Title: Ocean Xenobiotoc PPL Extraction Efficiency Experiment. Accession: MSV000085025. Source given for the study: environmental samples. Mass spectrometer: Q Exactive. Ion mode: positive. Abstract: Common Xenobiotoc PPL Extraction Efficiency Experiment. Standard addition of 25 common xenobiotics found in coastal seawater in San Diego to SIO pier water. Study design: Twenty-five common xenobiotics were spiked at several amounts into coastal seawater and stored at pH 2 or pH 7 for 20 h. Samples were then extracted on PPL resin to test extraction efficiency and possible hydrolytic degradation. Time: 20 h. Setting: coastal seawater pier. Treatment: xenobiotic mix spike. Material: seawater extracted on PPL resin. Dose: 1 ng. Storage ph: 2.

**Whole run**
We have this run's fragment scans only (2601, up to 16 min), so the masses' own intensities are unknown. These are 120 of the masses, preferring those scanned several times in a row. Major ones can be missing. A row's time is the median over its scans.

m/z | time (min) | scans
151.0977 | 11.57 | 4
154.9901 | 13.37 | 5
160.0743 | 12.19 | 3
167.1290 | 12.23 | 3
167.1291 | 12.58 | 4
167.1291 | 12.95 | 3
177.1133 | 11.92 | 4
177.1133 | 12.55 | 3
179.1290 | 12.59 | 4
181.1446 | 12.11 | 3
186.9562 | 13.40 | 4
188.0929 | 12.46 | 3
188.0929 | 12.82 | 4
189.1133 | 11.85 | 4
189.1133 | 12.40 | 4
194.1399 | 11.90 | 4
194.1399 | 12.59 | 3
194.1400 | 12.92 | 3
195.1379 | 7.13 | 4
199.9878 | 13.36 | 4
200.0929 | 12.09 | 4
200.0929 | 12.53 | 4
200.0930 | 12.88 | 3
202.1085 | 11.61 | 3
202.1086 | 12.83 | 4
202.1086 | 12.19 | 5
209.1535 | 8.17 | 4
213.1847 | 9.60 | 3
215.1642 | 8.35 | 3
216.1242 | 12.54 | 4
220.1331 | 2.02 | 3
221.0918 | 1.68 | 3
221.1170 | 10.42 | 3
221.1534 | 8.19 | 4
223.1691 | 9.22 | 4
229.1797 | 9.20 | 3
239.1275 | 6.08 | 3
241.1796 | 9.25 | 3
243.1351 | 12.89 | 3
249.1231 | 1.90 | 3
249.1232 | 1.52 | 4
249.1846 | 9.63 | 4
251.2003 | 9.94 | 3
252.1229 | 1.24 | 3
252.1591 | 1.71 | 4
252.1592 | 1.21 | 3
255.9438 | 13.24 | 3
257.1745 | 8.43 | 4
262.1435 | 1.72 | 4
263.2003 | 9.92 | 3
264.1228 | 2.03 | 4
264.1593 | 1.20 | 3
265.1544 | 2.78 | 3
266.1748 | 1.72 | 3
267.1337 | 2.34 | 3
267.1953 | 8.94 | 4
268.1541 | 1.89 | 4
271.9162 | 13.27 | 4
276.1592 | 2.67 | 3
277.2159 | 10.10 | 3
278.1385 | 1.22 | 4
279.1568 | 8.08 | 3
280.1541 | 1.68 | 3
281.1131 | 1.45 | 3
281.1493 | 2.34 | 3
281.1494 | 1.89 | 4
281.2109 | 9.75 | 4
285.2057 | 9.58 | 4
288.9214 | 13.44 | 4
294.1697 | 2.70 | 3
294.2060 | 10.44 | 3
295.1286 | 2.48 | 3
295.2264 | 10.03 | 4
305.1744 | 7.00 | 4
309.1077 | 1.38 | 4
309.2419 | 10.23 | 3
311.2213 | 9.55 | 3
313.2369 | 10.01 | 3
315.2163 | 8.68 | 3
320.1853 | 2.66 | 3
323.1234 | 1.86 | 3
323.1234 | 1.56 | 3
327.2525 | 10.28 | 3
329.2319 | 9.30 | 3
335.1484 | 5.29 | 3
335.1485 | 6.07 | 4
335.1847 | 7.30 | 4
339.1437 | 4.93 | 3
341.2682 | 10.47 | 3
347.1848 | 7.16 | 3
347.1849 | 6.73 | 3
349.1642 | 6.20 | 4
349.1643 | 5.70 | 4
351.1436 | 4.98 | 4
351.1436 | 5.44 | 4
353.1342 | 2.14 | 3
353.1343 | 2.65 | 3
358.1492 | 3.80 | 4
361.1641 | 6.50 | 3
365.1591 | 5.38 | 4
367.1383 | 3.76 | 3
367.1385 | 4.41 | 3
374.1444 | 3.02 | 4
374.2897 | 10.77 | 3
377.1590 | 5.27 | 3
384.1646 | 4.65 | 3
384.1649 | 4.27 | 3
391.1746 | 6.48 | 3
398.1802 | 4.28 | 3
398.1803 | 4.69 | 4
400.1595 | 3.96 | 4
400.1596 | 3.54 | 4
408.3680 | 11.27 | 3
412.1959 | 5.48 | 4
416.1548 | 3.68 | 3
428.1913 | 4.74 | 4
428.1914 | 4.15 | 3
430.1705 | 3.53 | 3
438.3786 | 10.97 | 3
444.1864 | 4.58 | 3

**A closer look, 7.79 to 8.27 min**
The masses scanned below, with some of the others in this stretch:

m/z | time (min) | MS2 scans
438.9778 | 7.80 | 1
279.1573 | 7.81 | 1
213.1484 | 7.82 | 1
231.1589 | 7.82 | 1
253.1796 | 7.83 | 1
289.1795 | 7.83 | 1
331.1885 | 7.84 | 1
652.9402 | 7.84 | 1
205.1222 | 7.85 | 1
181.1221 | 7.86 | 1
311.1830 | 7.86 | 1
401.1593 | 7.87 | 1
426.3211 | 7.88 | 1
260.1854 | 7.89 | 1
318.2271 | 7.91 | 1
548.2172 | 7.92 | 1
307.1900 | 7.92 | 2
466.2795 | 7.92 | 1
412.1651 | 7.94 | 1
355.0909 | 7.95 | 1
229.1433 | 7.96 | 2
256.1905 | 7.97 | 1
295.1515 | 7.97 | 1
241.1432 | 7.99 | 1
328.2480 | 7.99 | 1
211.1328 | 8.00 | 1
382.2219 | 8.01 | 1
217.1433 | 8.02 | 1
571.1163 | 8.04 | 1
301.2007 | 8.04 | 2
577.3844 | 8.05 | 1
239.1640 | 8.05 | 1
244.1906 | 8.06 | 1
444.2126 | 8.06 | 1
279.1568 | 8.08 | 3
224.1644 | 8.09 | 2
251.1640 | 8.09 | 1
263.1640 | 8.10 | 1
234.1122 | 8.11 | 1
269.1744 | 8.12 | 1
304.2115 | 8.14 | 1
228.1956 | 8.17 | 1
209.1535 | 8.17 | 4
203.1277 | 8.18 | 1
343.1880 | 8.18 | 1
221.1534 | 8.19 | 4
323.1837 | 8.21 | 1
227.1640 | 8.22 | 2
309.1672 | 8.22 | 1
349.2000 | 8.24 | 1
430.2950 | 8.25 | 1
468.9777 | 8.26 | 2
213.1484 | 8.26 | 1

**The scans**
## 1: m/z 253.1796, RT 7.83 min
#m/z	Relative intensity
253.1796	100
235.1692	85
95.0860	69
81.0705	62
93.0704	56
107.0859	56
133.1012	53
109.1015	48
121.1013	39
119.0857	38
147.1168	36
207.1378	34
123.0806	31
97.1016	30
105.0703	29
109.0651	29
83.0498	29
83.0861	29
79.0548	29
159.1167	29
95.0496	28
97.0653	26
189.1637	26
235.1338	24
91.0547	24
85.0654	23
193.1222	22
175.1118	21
Likely formula C15H24O3 ([M+H]+, ion C15H25O3+).
Assigned peaks: 79.0548 C6H7+ (C9H18O3 lost) | 81.0705 C6H9+ (C9H16O3 lost) | 83.0498 C5H7O+ (C10H18O2 lost) | 83.0861 C6H11+ (C9H14O3 lost) | 85.0654 C5H9O+ (C10H16O2 lost) | 91.0547 C7H7+ (C8H18O3 lost) | 93.0704 C7H9+ (C8H16O3 lost) | 95.0496 C6H7O+ (C9H18O2 lost) | 95.0860 C7H11+ (C8H14O3 lost) | 97.0653 C6H9O+ (C9H16O2 lost) | 97.1016 C7H13+ (C8H12O3 lost) | 105.0703 C8H9+ (C7H16O3 lost) | 107.0859 C8H11+ (C7H14O3 lost) | 109.0651 C7H9O+ (C8H16O2 lost) | 109.1015 C8H13+ (C7H12O3 lost) | 119.0857 C9H11+ (C6H14O3 lost) | 123.0806 C8H11O+ (C7H14O2 lost) | 147.1168 C11H15+ (C4H10O3 lost) | 159.1167 C12H15+ | 175.1118 C12H15O+ | 189.1637 C14H21+ (CH2O2 + H2O lost) | 193.1222 C12H17O2+ (C3H8O lost) | 207.1378 C13H19O2+ (C2H6O lost) | 235.1692 C15H23O2+ (H2O lost) | 253.1796 C15H25O3+ (precursor)

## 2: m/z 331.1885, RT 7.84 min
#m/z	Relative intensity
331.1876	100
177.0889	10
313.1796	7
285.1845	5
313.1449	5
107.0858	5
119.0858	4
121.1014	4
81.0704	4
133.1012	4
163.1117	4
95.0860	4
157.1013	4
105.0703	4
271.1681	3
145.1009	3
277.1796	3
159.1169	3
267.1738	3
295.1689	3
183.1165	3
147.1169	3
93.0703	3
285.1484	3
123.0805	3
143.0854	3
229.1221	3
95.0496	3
Mass differences fit H2O to 313.1796, CH2O2 to 285.1845, C2H4O2 to 271.1681, CH2O2 + H2O to 267.1738. By mass alone: 163.1117 C11H15O+, 159.1169 C12H15+, 147.1169 C11H15+, 143.0854 C11H11+, 123.0805 C8H11O+, 119.0858 C9H11+, 107.0858 C8H11+, 105.0703 C8H9+, 95.0860 C7H11+, 95.0496 C6H7O+, 93.0703 C7H9+, 81.0704 C6H9+.

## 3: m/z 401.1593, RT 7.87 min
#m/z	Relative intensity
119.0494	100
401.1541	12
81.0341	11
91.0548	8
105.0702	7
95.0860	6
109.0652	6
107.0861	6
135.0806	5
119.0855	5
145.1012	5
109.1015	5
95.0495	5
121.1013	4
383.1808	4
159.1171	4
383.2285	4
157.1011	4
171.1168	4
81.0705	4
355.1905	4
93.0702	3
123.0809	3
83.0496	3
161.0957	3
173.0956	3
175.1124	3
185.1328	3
Likely formula C22H24O7 ([M+H]+, ion C22H25O7+).
Possible structures for C22H24O7 [M+H]+ (probability): 14% Cc1ccc(C(=O)OCC2OC(O)C(C)(O)C2OC(=O)c2ccc(C)cc2)cc1 | 5% COC(C1CC=CC(=O)O1)C1CC1C(=O)C(C)OC(=O)C=Cc1ccc(O)cc1 | 81% other
Assigned peaks: 81.0341 C5H5O+ | 91.0548 C7H7+ | 95.0495 C6H7O+ | 95.0860 C7H11+ | 105.0702 C8H9+ | 107.0861 C8H11+ | 109.0652 C7H9O+ | 109.1015 C8H13+ | 119.0494 C8H7O+ | 119.0855 C9H11+ | 135.0806 C9H11O+ | 145.1012 C11H13+ | 157.1011 C12H13+ | 159.1171 C12H15+

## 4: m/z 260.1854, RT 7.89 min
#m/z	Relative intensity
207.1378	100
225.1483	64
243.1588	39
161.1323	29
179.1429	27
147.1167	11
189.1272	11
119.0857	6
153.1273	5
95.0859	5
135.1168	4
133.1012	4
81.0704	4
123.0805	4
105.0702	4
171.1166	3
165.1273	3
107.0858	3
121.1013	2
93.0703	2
Likely formula C13H22O4 ([M+NH4]+, ion C13H26NO4+).
Assigned peaks: 95.0859 C7H11+ (C6H15NO4 lost) | 119.0857 C9H11+ | 147.1167 C11H15+ | 153.1273 C10H17O+ (C3H9NO3 lost) | 161.1323 C12H17+ | 179.1429 C12H19O+ | 189.1272 C13H17O+ | 207.1378 C13H19O2+ (2 H2O + NH3 lost) | 225.1483 C13H21O3+ (H2O + NH3 lost) | 243.1588 C13H23O4+ (NH3 lost)

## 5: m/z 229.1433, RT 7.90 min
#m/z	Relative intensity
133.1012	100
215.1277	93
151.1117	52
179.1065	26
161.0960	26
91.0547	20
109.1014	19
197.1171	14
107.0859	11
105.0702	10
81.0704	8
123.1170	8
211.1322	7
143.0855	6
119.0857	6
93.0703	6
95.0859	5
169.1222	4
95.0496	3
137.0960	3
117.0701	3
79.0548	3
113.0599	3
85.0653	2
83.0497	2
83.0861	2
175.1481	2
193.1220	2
Likely formula C12H20O4 ([M+H]+, ion C12H21O4+).
Assigned peaks: 81.0704 C6H9+ (C6H12O4 lost) | 91.0547 C7H7+ | 93.0703 C7H9+ (C5H12O4 lost) | 95.0859 C7H11+ (C5H10O4 lost) | 105.0702 C8H9+ | 107.0859 C8H11+ (C4H10O4 lost) | 109.1014 C8H13+ (C4H8O4 lost) | 119.0857 C9H11+ | 123.1170 C9H15+ (C3H6O4 lost) | 143.0855 C11H11+ | 151.1117 C10H15O+ (C2H6O3 lost) | 161.0960 C11H13O+ | 179.1065 C11H15O2+ | 197.1171 C11H17O3+ (CH4O lost) | 215.1277 C11H19O4+ (CH2 lost)

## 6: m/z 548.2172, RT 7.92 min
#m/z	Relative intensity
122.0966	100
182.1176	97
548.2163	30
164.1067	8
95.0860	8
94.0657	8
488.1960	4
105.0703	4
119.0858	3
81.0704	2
By mass alone: 122.0966 C8H12N+, 95.0860 C7H11+, 94.0657 C6H8N+. Ranked ion formulas (unconfirmed): C24H40NO9P2+ 0.44; C33H30N3O5+ 0.25; C20H38NO16+ 0.24.

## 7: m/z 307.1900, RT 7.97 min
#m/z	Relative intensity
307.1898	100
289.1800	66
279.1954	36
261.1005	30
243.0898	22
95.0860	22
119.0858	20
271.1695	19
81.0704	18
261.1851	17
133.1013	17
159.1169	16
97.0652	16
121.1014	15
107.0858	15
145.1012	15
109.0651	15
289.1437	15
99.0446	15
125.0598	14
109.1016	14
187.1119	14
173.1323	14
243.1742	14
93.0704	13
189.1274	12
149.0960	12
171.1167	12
Ion formula C18H27O4+; adduct and structure open.
Assigned peaks: 81.0704 C6H9+ | 93.0704 C7H9+ | 95.0860 C7H11+ | 97.0652 C6H9O+ | 99.0446 C5H7O2+ | 107.0858 C8H11+ | 109.0651 C7H9O+ (C11H18O3 lost) | 109.1016 C8H13+ (C10H14O4 lost) | 119.0858 C9H11+ (C9H16O4 lost) | 125.0598 C7H9O2+ (C11H18O2 lost) | 145.1012 C11H13+ (C7H14O4 lost) | 149.0960 C10H13O+ (C8H14O3 lost) | 159.1169 C12H15+ (C6H12O4 lost) | 171.1167 C13H15+ (C5H12O4 lost) | 173.1323 C13H17+ (C5H10O4 lost) | 187.1119 C13H15O+ (C5H12O3 lost) | 189.1274 C13H17O+ (C5H10O3 lost) | 243.1742 C17H23O+ (CH2O2 + H2O lost) | 261.1851 C17H25O2+ (CH2O2 lost) | 271.1695 C18H23O2+ (2 H2O lost) | 279.1954 C17H27O3+ (CO lost) | 289.1800 C18H25O3+ (H2O lost) | 307.1898 C18H27O4+ (precursor)

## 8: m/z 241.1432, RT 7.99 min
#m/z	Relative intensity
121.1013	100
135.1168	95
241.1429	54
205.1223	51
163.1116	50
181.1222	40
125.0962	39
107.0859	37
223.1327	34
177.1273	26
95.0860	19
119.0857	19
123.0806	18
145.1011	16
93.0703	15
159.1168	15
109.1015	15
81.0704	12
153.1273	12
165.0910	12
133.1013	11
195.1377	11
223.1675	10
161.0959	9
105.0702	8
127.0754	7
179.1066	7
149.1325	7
Likely formula C13H20O4 ([M+H]+, ion C13H21O4+).
Assigned peaks: 81.0704 C6H9+ (C7H12O4 lost) | 93.0703 C7H9+ (C6H12O4 lost) | 95.0860 C7H11+ (C6H10O4 lost) | 105.0702 C8H9+ (C5H12O4 lost) | 107.0859 C8H11+ (C5H10O4 lost) | 109.1015 C8H13+ (C5H8O4 lost) | 119.0857 C9H11+ (C4H10O4 lost) | 123.0806 C8H11O+ (C5H10O3 lost) | 125.0962 C8H13O+ (C5H8O3 lost) | 127.0754 C7H11O2+ (C6H10O2 lost) | 135.1168 C10H15+ (C3H6O4 lost) | 145.1011 C11H13+ | 149.1325 C11H17+ (C2H4O4 lost) | 153.1273 C10H17O+ (C3H4O3 lost) | 159.1168 C12H15+ | 161.0959 C11H13O+ | 163.1116 C11H15O+ (C2H6O3 lost) | 165.0910 C10H13O2+ (C3H8O2 lost) | 177.1273 C12H17O+ (CH2O2 + H2O lost) | 179.1066 C11H15O2+ (C2H6O2 lost) | 181.1222 C11H17O2+ (C2H4O2 lost) | 195.1377 C12H19O2+ (CH2O2 lost) | 205.1223 C13H17O2+ (2 H2O lost) | 223.1327 C13H19O3+ (H2O lost) | 241.1429 C13H21O4+ (precursor)

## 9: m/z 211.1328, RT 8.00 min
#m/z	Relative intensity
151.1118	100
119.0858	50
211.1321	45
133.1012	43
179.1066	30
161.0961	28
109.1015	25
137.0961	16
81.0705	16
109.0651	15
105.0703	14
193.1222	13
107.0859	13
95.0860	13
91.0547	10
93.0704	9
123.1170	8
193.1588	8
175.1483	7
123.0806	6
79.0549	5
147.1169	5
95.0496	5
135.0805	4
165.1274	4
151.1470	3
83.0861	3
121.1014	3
Ion formula C12H19O3+; adduct and structure open.
Assigned peaks: 79.0549 C6H7+ (C6H12O3 lost) | 81.0705 C6H9+ (C6H10O3 lost) | 91.0547 C7H7+ (C5H12O3 lost) | 93.0704 C7H9+ (C5H10O3 lost) | 95.0496 C6H7O+ (C6H12O2 lost) | 95.0860 C7H11+ (C5H8O3 lost) | 105.0703 C8H9+ (C4H10O3 lost) | 107.0859 C8H11+ (C4H8O3 lost) | 109.0651 C7H9O+ (C5H10O2 lost) | 109.1015 C8H13+ (C4H6O3 lost) | 119.0858 C9H11+ (C3H8O3 lost) | 123.0806 C8H11O+ (C4H8O2 lost) | 123.1170 C9H15+ (C3H4O3 lost) | 135.0805 C9H11O+ (C3H8O2 lost) | 137.0961 C9H13O+ (C3H6O2 lost) | 147.1169 C11H15+ (CH2O2 + H2O lost) | 151.1118 C10H15O+ (C2H4O2 lost) | 161.0961 C11H13O+ | 179.1066 C11H15O2+ (CH4O lost) | 193.1222 C12H17O2+ (H2O lost) | 211.1321 C12H19O3+ (precursor)

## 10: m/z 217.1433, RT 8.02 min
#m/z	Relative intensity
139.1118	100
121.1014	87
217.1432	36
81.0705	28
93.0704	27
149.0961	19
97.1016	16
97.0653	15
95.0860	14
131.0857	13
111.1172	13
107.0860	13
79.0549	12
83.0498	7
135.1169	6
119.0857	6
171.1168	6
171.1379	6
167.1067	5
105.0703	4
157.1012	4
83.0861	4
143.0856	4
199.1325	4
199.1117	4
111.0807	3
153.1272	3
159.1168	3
[M+H]+ of C11H20O4; probably 10-Methoxy-10-oxodecanoic acid, COC(=O)CCCCCCCCC(=O)O or a near isomer.
Possible structures for C11H20O4 [M+H]+ (probability): 37% 10-Methoxy-10-oxodecanoic acid, COC(=O)CCCCCCCCC(=O)O | 5% Undecanedioic acid, O=C(O)CCCCCCCCCC(=O)O | 58% other
Assigned peaks: 79.0549 C6H7+ | 81.0705 C6H9+ (C5H12O4 lost) | 83.0498 C5H7O+ (C6H14O3 lost) | 83.0861 C6H11+ (C5H10O4 lost) | 93.0704 C7H9+ | 95.0860 C7H11+ (C4H10O4 lost) | 97.0653 C6H9O+ (C5H12O3 lost) | 97.1016 C7H13+ (C4H8O4 lost) | 105.0703 C8H9+ | 107.0860 C8H11+ | 111.1172 C8H15+ (C3H6O4 lost) | 119.0857 C9H11+ | 131.0857 C10H11+ | 135.1169 C10H15+ | 139.1118 C9H15O+ (C2H6O3 lost) | 149.0961 C10H13O+ | 167.1067 C10H15O2+ | 171.1379 C10H19O2+ (CH2O2 lost) | 217.1432 C11H21O4+ (precursor)

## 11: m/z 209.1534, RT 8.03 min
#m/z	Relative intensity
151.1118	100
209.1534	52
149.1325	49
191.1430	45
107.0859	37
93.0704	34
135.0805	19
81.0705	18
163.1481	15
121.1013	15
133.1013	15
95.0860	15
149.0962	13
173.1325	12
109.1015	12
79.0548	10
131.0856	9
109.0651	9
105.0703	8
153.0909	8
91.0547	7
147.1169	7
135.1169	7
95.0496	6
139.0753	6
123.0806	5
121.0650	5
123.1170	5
Ion formula C13H21O2+; adduct and structure open.
Assigned peaks: 79.0548 C6H7+ (C7H14O2 lost) | 81.0705 C6H9+ (C7H12O2 lost) | 91.0547 C7H7+ (C6H14O2 lost) | 93.0704 C7H9+ (C6H12O2 lost) | 95.0496 C6H7O+ (C7H14O lost) | 95.0860 C7H11+ (C6H10O2 lost) | 105.0703 C8H9+ (C5H12O2 lost) | 107.0859 C8H11+ (C5H10O2 lost) | 109.0651 C7H9O+ (C6H12O lost) | 109.1015 C8H13+ (C5H8O2 lost) | 121.0650 C8H9O+ (C5H12O lost) | 123.0806 C8H11O+ (C5H10O lost) | 123.1170 C9H15+ (C4H6O2 lost) | 131.0856 C10H11+ | 135.0805 C9H11O+ (C4H10O lost) | 135.1169 C10H15+ (C3H6O2 lost) | 139.0753 C8H11O2+ (C5H10 lost) | 147.1169 C11H15+ (C2H6O2 lost) | 149.0962 C10H13O+ (C3H8O lost) | 149.1325 C11H17+ (C2H4O2 lost) | 151.1118 C10H15O+ (C3H6O lost) | 153.0909 C9H13O2+ (C4H8 lost) | 163.1481 C12H19+ (CH2O2 lost) | 173.1325 C13H17+ (2 H2O lost) | 191.1430 C13H19O+ (H2O lost) | 209.1534 C13H21O2+ (precursor)

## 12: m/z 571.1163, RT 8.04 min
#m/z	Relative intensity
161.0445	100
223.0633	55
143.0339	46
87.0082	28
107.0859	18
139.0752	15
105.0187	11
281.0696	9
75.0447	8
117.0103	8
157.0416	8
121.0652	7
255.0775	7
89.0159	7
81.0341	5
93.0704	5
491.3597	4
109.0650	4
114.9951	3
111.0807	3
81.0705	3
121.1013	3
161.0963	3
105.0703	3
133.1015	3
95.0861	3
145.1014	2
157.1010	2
By mass alone: 143.0339 C6H7O4+, 121.0652 C8H9O+, 107.0859 C8H11+, 105.0187 C3H5O4+, 87.0082 C3H3O3+, 75.0447 C3H7O2+. Ranked ion formulas (unconfirmed): C19H28N2O16P+ 0.09.

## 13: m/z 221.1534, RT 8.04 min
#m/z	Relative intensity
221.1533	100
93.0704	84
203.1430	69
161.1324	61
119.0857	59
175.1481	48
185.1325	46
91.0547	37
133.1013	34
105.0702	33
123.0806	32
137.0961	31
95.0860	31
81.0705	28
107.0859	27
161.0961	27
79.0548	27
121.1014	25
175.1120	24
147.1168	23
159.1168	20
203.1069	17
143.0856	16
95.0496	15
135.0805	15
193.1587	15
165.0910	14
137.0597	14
Ion formula C14H21O2+; adduct and structure open.
Assigned peaks: 79.0548 C6H7+ (C8H14O2 lost) | 81.0705 C6H9+ (C8H12O2 lost) | 91.0547 C7H7+ (C7H14O2 lost) | 93.0704 C7H9+ (C7H12O2 lost) | 95.0496 C6H7O+ (C8H14O lost) | 95.0860 C7H11+ (C7H10O2 lost) | 105.0702 C8H9+ (C6H12O2 lost) | 107.0859 C8H11+ (C6H10O2 lost) | 119.0857 C9H11+ (C5H10O2 lost) | 123.0806 C8H11O+ (C6H10O lost) | 135.0805 C9H11O+ (C5H10O lost) | 137.0597 C8H9O2+ (C6H12 lost) | 137.0961 C9H13O+ (C5H8O lost) | 143.0856 C11H11+ | 147.1168 C11H15+ (C3H6O2 lost) | 159.1168 C12H15+ (C2H6O2 lost) | 161.0961 C11H13O+ (C3H8O lost) | 161.1324 C12H17+ (C2H4O2 lost) | 165.0910 C10H13O2+ (C4H8 lost) | 175.1120 C12H15O+ (C2H6O lost) | 175.1481 C13H19+ (CH2O2 lost) | 185.1325 C14H17+ (2 H2O lost) | 193.1587 C13H21O+ (CO lost) | 203.1430 C14H19O+ (H2O lost) | 221.1533 C14H21O2+ (precursor)

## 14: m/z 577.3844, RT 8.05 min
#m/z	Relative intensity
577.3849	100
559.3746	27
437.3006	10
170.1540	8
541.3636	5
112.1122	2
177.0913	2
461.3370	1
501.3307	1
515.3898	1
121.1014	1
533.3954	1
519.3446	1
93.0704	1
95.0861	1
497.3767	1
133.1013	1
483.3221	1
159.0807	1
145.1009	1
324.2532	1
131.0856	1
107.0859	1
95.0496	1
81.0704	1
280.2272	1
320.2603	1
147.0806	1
Tentative composition C32H53N2O7+.
Assigned peaks: 112.1122 C7H14N+ | 170.1540 C10H20NO+ | 177.0913 C11H13O2+ | 541.3636 C32H49N2O5+ (2 H2O lost) | 559.3746 C32H51N2O6+ (H2O lost) | 577.3849 C32H53N2O7+ (precursor)

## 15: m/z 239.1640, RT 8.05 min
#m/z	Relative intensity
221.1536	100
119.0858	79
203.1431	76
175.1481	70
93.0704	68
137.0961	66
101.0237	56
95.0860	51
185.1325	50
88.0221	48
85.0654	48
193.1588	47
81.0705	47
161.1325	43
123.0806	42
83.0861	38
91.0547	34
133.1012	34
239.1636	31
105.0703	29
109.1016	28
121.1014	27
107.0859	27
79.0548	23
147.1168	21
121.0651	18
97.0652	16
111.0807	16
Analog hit: 5-hydroxyculmorin | CC1(C)C(O)CCC2(C)C3C(O)CC2(C)C(O)C31 | [M+H-H2O]+ | delta +1.9793 | +O -CH2. (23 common, 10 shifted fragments) Ion formula C14H23O3+. Treat the relationship as a lead only.
Assigned peaks: 81.0705 C6H9+ (C8H14O3 lost) | 83.0861 C6H11+ (C8H12O3 lost) | 85.0654 C5H9O+ (C9H14O2 lost) | 91.0547 C7H7+ (C7H16O3 lost) | 93.0704 C7H9+ (C7H14O3 lost) | 95.0860 C7H11+ (C7H12O3 lost) | 97.0652 C6H9O+ (C8H14O2 lost) | 105.0703 C8H9+ (C6H14O3 lost) | 107.0859 C8H11+ (C6H12O3 lost) | 109.1016 C8H13+ (C6H10O3 lost) | 111.0807 C7H11O+ (C7H12O2 lost) | 119.0858 C9H11+ (C5H12O3 lost) | 121.0651 C8H9O+ (C6H14O2 lost) | 123.0806 C8H11O+ (C6H12O2 lost) | 137.0961 C9H13O+ (C5H10O2 lost) | 147.1168 C11H15+ (C3H8O3 lost) | 161.1325 C12H17+ (C2H6O3 lost) | 175.1481 C13H19+ (CH2O2 + H2O lost) | 193.1588 C13H21O+ (CH2O2 lost) | 203.1431 C14H19O+ (2 H2O lost) | 221.1536 C14H21O2+ (H2O lost) | 239.1636 C14H23O3+ (precursor)

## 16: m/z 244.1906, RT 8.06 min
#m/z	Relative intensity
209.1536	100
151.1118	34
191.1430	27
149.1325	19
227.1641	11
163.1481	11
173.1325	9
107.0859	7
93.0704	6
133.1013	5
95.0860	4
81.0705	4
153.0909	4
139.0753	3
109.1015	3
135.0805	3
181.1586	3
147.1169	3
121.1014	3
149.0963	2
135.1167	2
Likely formula C13H22O3 ([M+NH4]+, ion C13H26NO3+).
Assigned peaks: 81.0705 C6H9+ (C7H17NO3 lost) | 93.0704 C7H9+ | 95.0860 C7H11+ (C6H15NO3 lost) | 107.0859 C8H11+ | 149.1325 C11H17+ | 151.1118 C10H15O+ | 163.1481 C12H19+ | 173.1325 C13H17+ | 191.1430 C13H19O+ (2 H2O + NH3 lost) | 209.1536 C13H21O2+ (H2O + NH3 lost) | 227.1641 C13H23O3+ (NH3 lost)

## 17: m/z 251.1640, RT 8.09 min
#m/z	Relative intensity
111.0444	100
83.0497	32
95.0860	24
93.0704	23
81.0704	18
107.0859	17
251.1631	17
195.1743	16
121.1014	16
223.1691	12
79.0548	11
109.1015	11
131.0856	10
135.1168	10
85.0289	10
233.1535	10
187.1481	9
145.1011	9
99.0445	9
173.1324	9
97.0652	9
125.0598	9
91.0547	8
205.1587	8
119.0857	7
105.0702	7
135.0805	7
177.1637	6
Ion formula C15H23O3+; adduct and structure open.
Assigned peaks: 79.0548 C6H7+ (C9H16O3 lost) | 81.0704 C6H9+ (C9H14O3 lost) | 83.0497 C5H7O+ (C10H16O2 lost) | 85.0289 C4H5O2+ (C11H18O lost) | 91.0547 C7H7+ (C8H16O3 lost) | 93.0704 C7H9+ (C8H14O3 lost) | 95.0860 C7H11+ (C8H12O3 lost) | 97.0652 C6H9O+ (C9H14O2 lost) | 99.0445 C5H7O2+ (C10H16O lost) | 105.0702 C8H9+ (C7H14O3 lost) | 107.0859 C8H11+ (C7H12O3 lost) | 109.1015 C8H13+ (C7H10O3 lost) | 111.0444 C6H7O2+ (C9H16O lost) | 119.0857 C9H11+ (C6H12O3 lost) | 125.0598 C7H9O2+ (C8H14O lost) | 131.0856 C10H11+ (C5H12O3 lost) | 135.0805 C9H11O+ (C6H12O2 lost) | 135.1168 C10H15+ (C5H8O3 lost) | 145.1011 C11H13+ (C4H10O3 lost) | 173.1324 C13H17+ (C2H6O3 lost) | 177.1637 C13H21+ (C2H2O3 lost) | 187.1481 C14H19+ (CH2O2 + H2O lost) | 195.1743 C13H23O+ (C2O2 lost) | 205.1587 C14H21O+ (CH2O2 lost) | 223.1691 C14H23O2+ (CO lost) | 233.1535 C15H21O2+ (H2O lost) | 251.1631 C15H23O3+ (precursor)

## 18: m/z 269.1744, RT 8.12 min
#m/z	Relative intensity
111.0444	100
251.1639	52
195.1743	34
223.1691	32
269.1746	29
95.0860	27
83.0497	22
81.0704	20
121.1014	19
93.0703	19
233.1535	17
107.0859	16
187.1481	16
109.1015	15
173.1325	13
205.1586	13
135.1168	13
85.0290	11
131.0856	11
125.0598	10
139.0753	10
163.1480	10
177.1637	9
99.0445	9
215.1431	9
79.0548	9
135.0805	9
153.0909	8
Ion formula C15H25O4+; adduct and structure open.
Assigned peaks: 79.0548 C6H7+ (C9H18O4 lost) | 81.0704 C6H9+ (C9H16O4 lost) | 83.0497 C5H7O+ (C10H18O3 lost) | 85.0290 C4H5O2+ (C11H20O2 lost) | 93.0703 C7H9+ (C8H16O4 lost) | 95.0860 C7H11+ (C8H14O4 lost) | 99.0445 C5H7O2+ (C10H18O2 lost) | 107.0859 C8H11+ (C7H14O4 lost) | 109.1015 C8H13+ (C7H12O4 lost) | 111.0444 C6H7O2+ (C9H18O2 lost) | 125.0598 C7H9O2+ (C8H16O2 lost) | 131.0856 C10H11+ | 135.0805 C9H11O+ (C6H14O3 lost) | 135.1168 C10H15+ (C5H10O4 lost) | 139.0753 C8H11O2+ (C7H14O2 lost) | 153.0909 C9H13O2+ (C6H12O2 lost) | 163.1480 C12H19+ (C3H6O4 lost) | 173.1325 C13H17+ | 177.1637 C13H21+ (C2H4O4 lost) | 187.1481 C14H19+ | 195.1743 C13H23O+ (C2H2O3 lost) | 205.1586 C14H21O+ (CH2O2 + H2O lost) | 215.1431 C15H19O+ (3 H2O lost) | 223.1691 C14H23O2+ (CH2O2 lost) | 233.1535 C15H21O2+ (2 H2O lost) | 251.1639 C15H23O3+ (H2O lost) | 269.1746 C15H25O4+ (precursor)

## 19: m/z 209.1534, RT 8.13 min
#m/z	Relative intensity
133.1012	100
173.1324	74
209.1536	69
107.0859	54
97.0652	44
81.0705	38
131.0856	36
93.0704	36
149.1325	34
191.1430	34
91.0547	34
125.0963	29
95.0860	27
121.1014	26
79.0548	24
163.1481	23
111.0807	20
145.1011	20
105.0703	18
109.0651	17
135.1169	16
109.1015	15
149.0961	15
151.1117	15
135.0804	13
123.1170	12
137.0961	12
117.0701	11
Ion formula C13H21O2+; adduct and structure open.
Assigned peaks: 79.0548 C6H7+ (C7H14O2 lost) | 81.0705 C6H9+ (C7H12O2 lost) | 91.0547 C7H7+ (C6H14O2 lost) | 93.0704 C7H9+ (C6H12O2 lost) | 95.0860 C7H11+ (C6H10O2 lost) | 97.0652 C6H9O+ (C7H12O lost) | 105.0703 C8H9+ (C5H12O2 lost) | 107.0859 C8H11+ (C5H10O2 lost) | 109.0651 C7H9O+ (C6H12O lost) | 109.1015 C8H13+ (C5H8O2 lost) | 111.0807 C7H11O+ (C6H10O lost) | 123.1170 C9H15+ (C4H6O2 lost) | 125.0963 C8H13O+ (C5H8O lost) | 131.0856 C10H11+ | 135.0804 C9H11O+ (C4H10O lost) | 135.1169 C10H15+ (C3H6O2 lost) | 137.0961 C9H13O+ (C4H8O lost) | 145.1011 C11H13+ | 149.0961 C10H13O+ (C3H8O lost) | 149.1325 C11H17+ (C2H4O2 lost) | 151.1117 C10H15O+ (C3H6O lost) | 163.1481 C12H19+ (CH2O2 lost) | 173.1324 C13H17+ (2 H2O lost) | 191.1430 C13H19O+ (H2O lost) | 209.1536 C13H21O2+ (precursor)

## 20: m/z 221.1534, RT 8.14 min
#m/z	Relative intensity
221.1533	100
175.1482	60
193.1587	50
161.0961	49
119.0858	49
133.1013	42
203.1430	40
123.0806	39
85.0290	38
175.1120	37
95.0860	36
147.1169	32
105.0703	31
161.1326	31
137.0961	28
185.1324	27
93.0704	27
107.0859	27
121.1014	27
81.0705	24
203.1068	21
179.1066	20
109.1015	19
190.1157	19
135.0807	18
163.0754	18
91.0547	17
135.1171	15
Ion formula C14H21O2+; adduct and structure open.
Assigned peaks: 81.0705 C6H9+ (C8H12O2 lost) | 85.0290 C4H5O2+ (C10H16 lost) | 91.0547 C7H7+ (C7H14O2 lost) | 93.0704 C7H9+ (C7H12O2 lost) | 95.0860 C7H11+ (C7H10O2 lost) | 105.0703 C8H9+ (C6H12O2 lost) | 107.0859 C8H11+ (C6H10O2 lost) | 109.1015 C8H13+ (C6H8O2 lost) | 119.0858 C9H11+ (C5H10O2 lost) | 123.0806 C8H11O+ (C6H10O lost) | 135.0807 C9H11O+ (C5H10O lost) | 135.1171 C10H15+ (C4H6O2 lost) | 137.0961 C9H13O+ (C5H8O lost) | 147.1169 C11H15+ (C3H6O2 lost) | 161.0961 C11H13O+ (C3H8O lost) | 161.1326 C12H17+ (C2H4O2 lost) | 163.0754 C10H11O2+ (C4H10 lost) | 175.1120 C12H15O+ (C2H6O lost) | 175.1482 C13H19+ (CH2O2 lost) | 179.1066 C11H15O2+ (C3H6 lost) | 185.1324 C14H17+ (2 H2O lost) | 193.1587 C13H21O+ (CO lost) | 203.1430 C14H19O+ (H2O lost) | 221.1533 C14H21O2+ (precursor)

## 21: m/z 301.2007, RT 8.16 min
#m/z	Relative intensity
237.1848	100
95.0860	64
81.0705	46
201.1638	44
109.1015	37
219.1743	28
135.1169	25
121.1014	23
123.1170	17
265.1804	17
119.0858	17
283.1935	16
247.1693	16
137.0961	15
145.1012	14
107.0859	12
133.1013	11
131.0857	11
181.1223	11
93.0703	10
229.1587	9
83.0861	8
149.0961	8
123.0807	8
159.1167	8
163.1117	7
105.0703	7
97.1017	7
Likely formula C16H28O5 ([M+H]+, ion C16H29O5+).
Possible structures for C16H28O5 [M+H]+ (probability): 11% O=C(O)CCCCCCCC(=O)CCCCCCC(=O)O (in silico) | 89% other
Assigned peaks: 81.0705 C6H9+ | 83.0861 C6H11+ | 93.0703 C7H9+ | 95.0860 C7H11+ | 97.1017 C7H13+ | 105.0703 C8H9+ | 107.0859 C8H11+ (C8H18O5 lost) | 109.1015 C8H13+ (C8H16O5 lost) | 119.0858 C9H11+ | 123.0807 C8H11O+ (C8H18O4 lost) | 123.1170 C9H15+ (C7H14O5 lost) | 131.0857 C10H11+ | 135.1169 C10H15+ (C6H14O5 lost) | 137.0961 C9H13O+ (C7H16O4 lost) | 145.1012 C11H13+ | 149.0961 C10H13O+ | 159.1167 C12H15+ | 163.1117 C11H15O+ | 181.1223 C11H17O2+ (C5H12O3 lost) | 201.1638 C15H21+ | 219.1743 C15H23O+ | 229.1587 C16H21O+ | 237.1848 C15H25O2+ (CH2O2 + H2O lost) | 247.1693 C16H23O2+ (3 H2O lost) | 265.1804 C16H25O3+ (2 H2O lost)

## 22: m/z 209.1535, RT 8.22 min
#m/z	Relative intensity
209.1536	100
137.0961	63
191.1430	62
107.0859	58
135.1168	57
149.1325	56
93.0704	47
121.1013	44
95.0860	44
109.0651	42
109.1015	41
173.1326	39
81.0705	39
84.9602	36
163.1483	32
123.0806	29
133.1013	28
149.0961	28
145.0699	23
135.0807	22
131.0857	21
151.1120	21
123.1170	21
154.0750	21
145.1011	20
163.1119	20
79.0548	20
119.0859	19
Ion formula C13H21O2+; adduct and structure open.
Assigned peaks: 79.0548 C6H7+ (C7H14O2 lost) | 81.0705 C6H9+ (C7H12O2 lost) | 93.0704 C7H9+ (C6H12O2 lost) | 95.0860 C7H11+ (C6H10O2 lost) | 107.0859 C8H11+ (C5H10O2 lost) | 109.0651 C7H9O+ (C6H12O lost) | 109.1015 C8H13+ (C5H8O2 lost) | 119.0859 C9H11+ (C4H10O2 lost) | 123.0806 C8H11O+ (C5H10O lost) | 123.1170 C9H15+ (C4H6O2 lost) | 131.0857 C10H11+ | 135.0807 C9H11O+ (C4H10O lost) | 135.1168 C10H15+ (C3H6O2 lost) | 137.0961 C9H13O+ (C4H8O lost) | 145.1011 C11H13+ | 149.0961 C10H13O+ (C3H8O lost) | 149.1325 C11H17+ (C2H4O2 lost) | 151.1120 C10H15O+ (C3H6O lost) | 163.1119 C11H15O+ (C2H6O lost) | 163.1483 C12H19+ (CH2O2 lost) | 173.1326 C13H17+ (2 H2O lost) | 191.1430 C13H19O+ (H2O lost) | 209.1536 C13H21O2+ (precursor)

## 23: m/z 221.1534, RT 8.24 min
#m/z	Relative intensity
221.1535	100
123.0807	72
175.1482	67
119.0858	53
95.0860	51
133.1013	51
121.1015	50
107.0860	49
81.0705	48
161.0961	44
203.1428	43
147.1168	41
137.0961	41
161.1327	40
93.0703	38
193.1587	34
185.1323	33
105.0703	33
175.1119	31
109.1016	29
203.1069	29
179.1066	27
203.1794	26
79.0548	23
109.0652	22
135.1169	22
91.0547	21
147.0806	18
Ion formula C14H21O2+; adduct and structure open.
Assigned peaks: 79.0548 C6H7+ (C8H14O2 lost) | 81.0705 C6H9+ (C8H12O2 lost) | 91.0547 C7H7+ (C7H14O2 lost) | 93.0703 C7H9+ (C7H12O2 lost) | 95.0860 C7H11+ (C7H10O2 lost) | 105.0703 C8H9+ (C6H12O2 lost) | 107.0860 C8H11+ (C6H10O2 lost) | 109.0652 C7H9O+ (C7H12O lost) | 109.1016 C8H13+ (C6H8O2 lost) | 119.0858 C9H11+ (C5H10O2 lost) | 123.0807 C8H11O+ (C6H10O lost) | 135.1169 C10H15+ (C4H6O2 lost) | 137.0961 C9H13O+ (C5H8O lost) | 147.0806 C10H11O+ (C4H10O lost) | 147.1168 C11H15+ (C3H6O2 lost) | 161.0961 C11H13O+ (C3H8O lost) | 161.1327 C12H17+ (C2H4O2 lost) | 175.1119 C12H15O+ (C2H6O lost) | 175.1482 C13H19+ (CH2O2 lost) | 179.1066 C11H15O2+ (C3H6 lost) | 185.1323 C14H17+ (2 H2O lost) | 193.1587 C13H21O+ (CO lost) | 203.1428 C14H19O+ (H2O lost) | 221.1535 C14H21O2+ (precursor)

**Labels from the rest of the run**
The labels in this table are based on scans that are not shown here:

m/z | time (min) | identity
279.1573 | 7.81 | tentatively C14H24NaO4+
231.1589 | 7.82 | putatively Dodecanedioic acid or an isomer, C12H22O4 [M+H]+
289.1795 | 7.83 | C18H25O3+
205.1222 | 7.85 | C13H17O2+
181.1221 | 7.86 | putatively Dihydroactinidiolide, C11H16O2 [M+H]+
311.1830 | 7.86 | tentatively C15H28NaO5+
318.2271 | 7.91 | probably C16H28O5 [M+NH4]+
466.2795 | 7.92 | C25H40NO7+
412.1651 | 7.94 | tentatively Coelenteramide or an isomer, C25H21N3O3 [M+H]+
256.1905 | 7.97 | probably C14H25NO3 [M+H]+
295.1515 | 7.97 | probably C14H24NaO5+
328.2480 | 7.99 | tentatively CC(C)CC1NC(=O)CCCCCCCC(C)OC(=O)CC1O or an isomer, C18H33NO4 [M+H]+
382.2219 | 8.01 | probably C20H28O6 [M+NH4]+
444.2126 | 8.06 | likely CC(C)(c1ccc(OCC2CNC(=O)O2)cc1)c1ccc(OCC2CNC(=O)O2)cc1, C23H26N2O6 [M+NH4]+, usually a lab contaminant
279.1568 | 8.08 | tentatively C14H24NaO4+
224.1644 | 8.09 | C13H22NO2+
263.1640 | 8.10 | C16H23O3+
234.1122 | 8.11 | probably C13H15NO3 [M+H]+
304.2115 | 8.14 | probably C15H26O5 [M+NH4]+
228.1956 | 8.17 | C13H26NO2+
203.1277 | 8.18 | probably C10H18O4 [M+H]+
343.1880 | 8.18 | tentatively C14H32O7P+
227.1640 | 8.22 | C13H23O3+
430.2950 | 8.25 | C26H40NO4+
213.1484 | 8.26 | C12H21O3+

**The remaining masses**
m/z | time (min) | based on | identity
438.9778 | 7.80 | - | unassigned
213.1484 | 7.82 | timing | probably [M+H-H2O]+ of the molecule that gives 231.1589 (putatively Dodecanedioic acid or an isomer)
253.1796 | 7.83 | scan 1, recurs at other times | probably C15H24O3 [M+H]+ (perhaps background, or a peak's tail)
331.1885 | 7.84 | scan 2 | unassigned
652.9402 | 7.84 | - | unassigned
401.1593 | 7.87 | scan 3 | probably C22H24O7 [M+H]+
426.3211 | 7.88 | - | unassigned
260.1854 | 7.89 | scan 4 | probably C13H22O4 [M+NH4]+
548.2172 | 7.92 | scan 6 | unassigned
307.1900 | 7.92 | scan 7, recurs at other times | C18H27O4+ (perhaps background, or a peak's tail)
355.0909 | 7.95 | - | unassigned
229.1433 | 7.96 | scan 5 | probably C12H20O4 [M+H]+
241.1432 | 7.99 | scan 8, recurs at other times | probably C13H20O4 [M+H]+ (perhaps background, or a peak's tail)
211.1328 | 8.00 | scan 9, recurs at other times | C12H19O3+ (perhaps background, or a peak's tail)
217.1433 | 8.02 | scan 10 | likely 10-Methoxy-10-oxodecanoic acid or an isomer, C11H20O4 [M+H]+, usually a lab contaminant
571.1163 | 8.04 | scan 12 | unassigned
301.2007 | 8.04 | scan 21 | probably C16H28O5 [M+H]+
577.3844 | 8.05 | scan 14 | tentatively C32H53N2O7+
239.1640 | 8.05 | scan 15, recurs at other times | C14H23O3+ (perhaps background, or a peak's tail)
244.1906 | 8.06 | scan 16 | probably C13H22O3 [M+NH4]+
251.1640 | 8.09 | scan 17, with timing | probably [M+H-2H2O]+ of the molecule that gives 304.2115 (C15H26O5)
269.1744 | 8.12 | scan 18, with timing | probably [M+H-H2O]+ of the molecule that gives 304.2115 (C15H26O5)
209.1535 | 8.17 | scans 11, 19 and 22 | C13H21O2+
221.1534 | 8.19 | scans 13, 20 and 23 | C14H21O2+
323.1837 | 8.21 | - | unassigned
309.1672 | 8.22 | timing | probably [M+Na]+ of the molecule that gives 304.2115 (C15H26O5)
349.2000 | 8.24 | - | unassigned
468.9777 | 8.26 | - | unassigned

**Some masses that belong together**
- At 7.82 min, 2 masses probably come from one molecule, putatively Dodecanedioic acid or an isomer (C12H22O4): 231.1589 [M+H]+ and 213.1484 [M+H-H2O]+.
- At 8.14 min, 4 masses probably come from one molecule, C15H26O5: 304.2115 [M+NH4]+, 309.1672 [M+Na]+, 269.1744 [M+H-H2O]+ and 251.1640 [M+H-2H2O]+.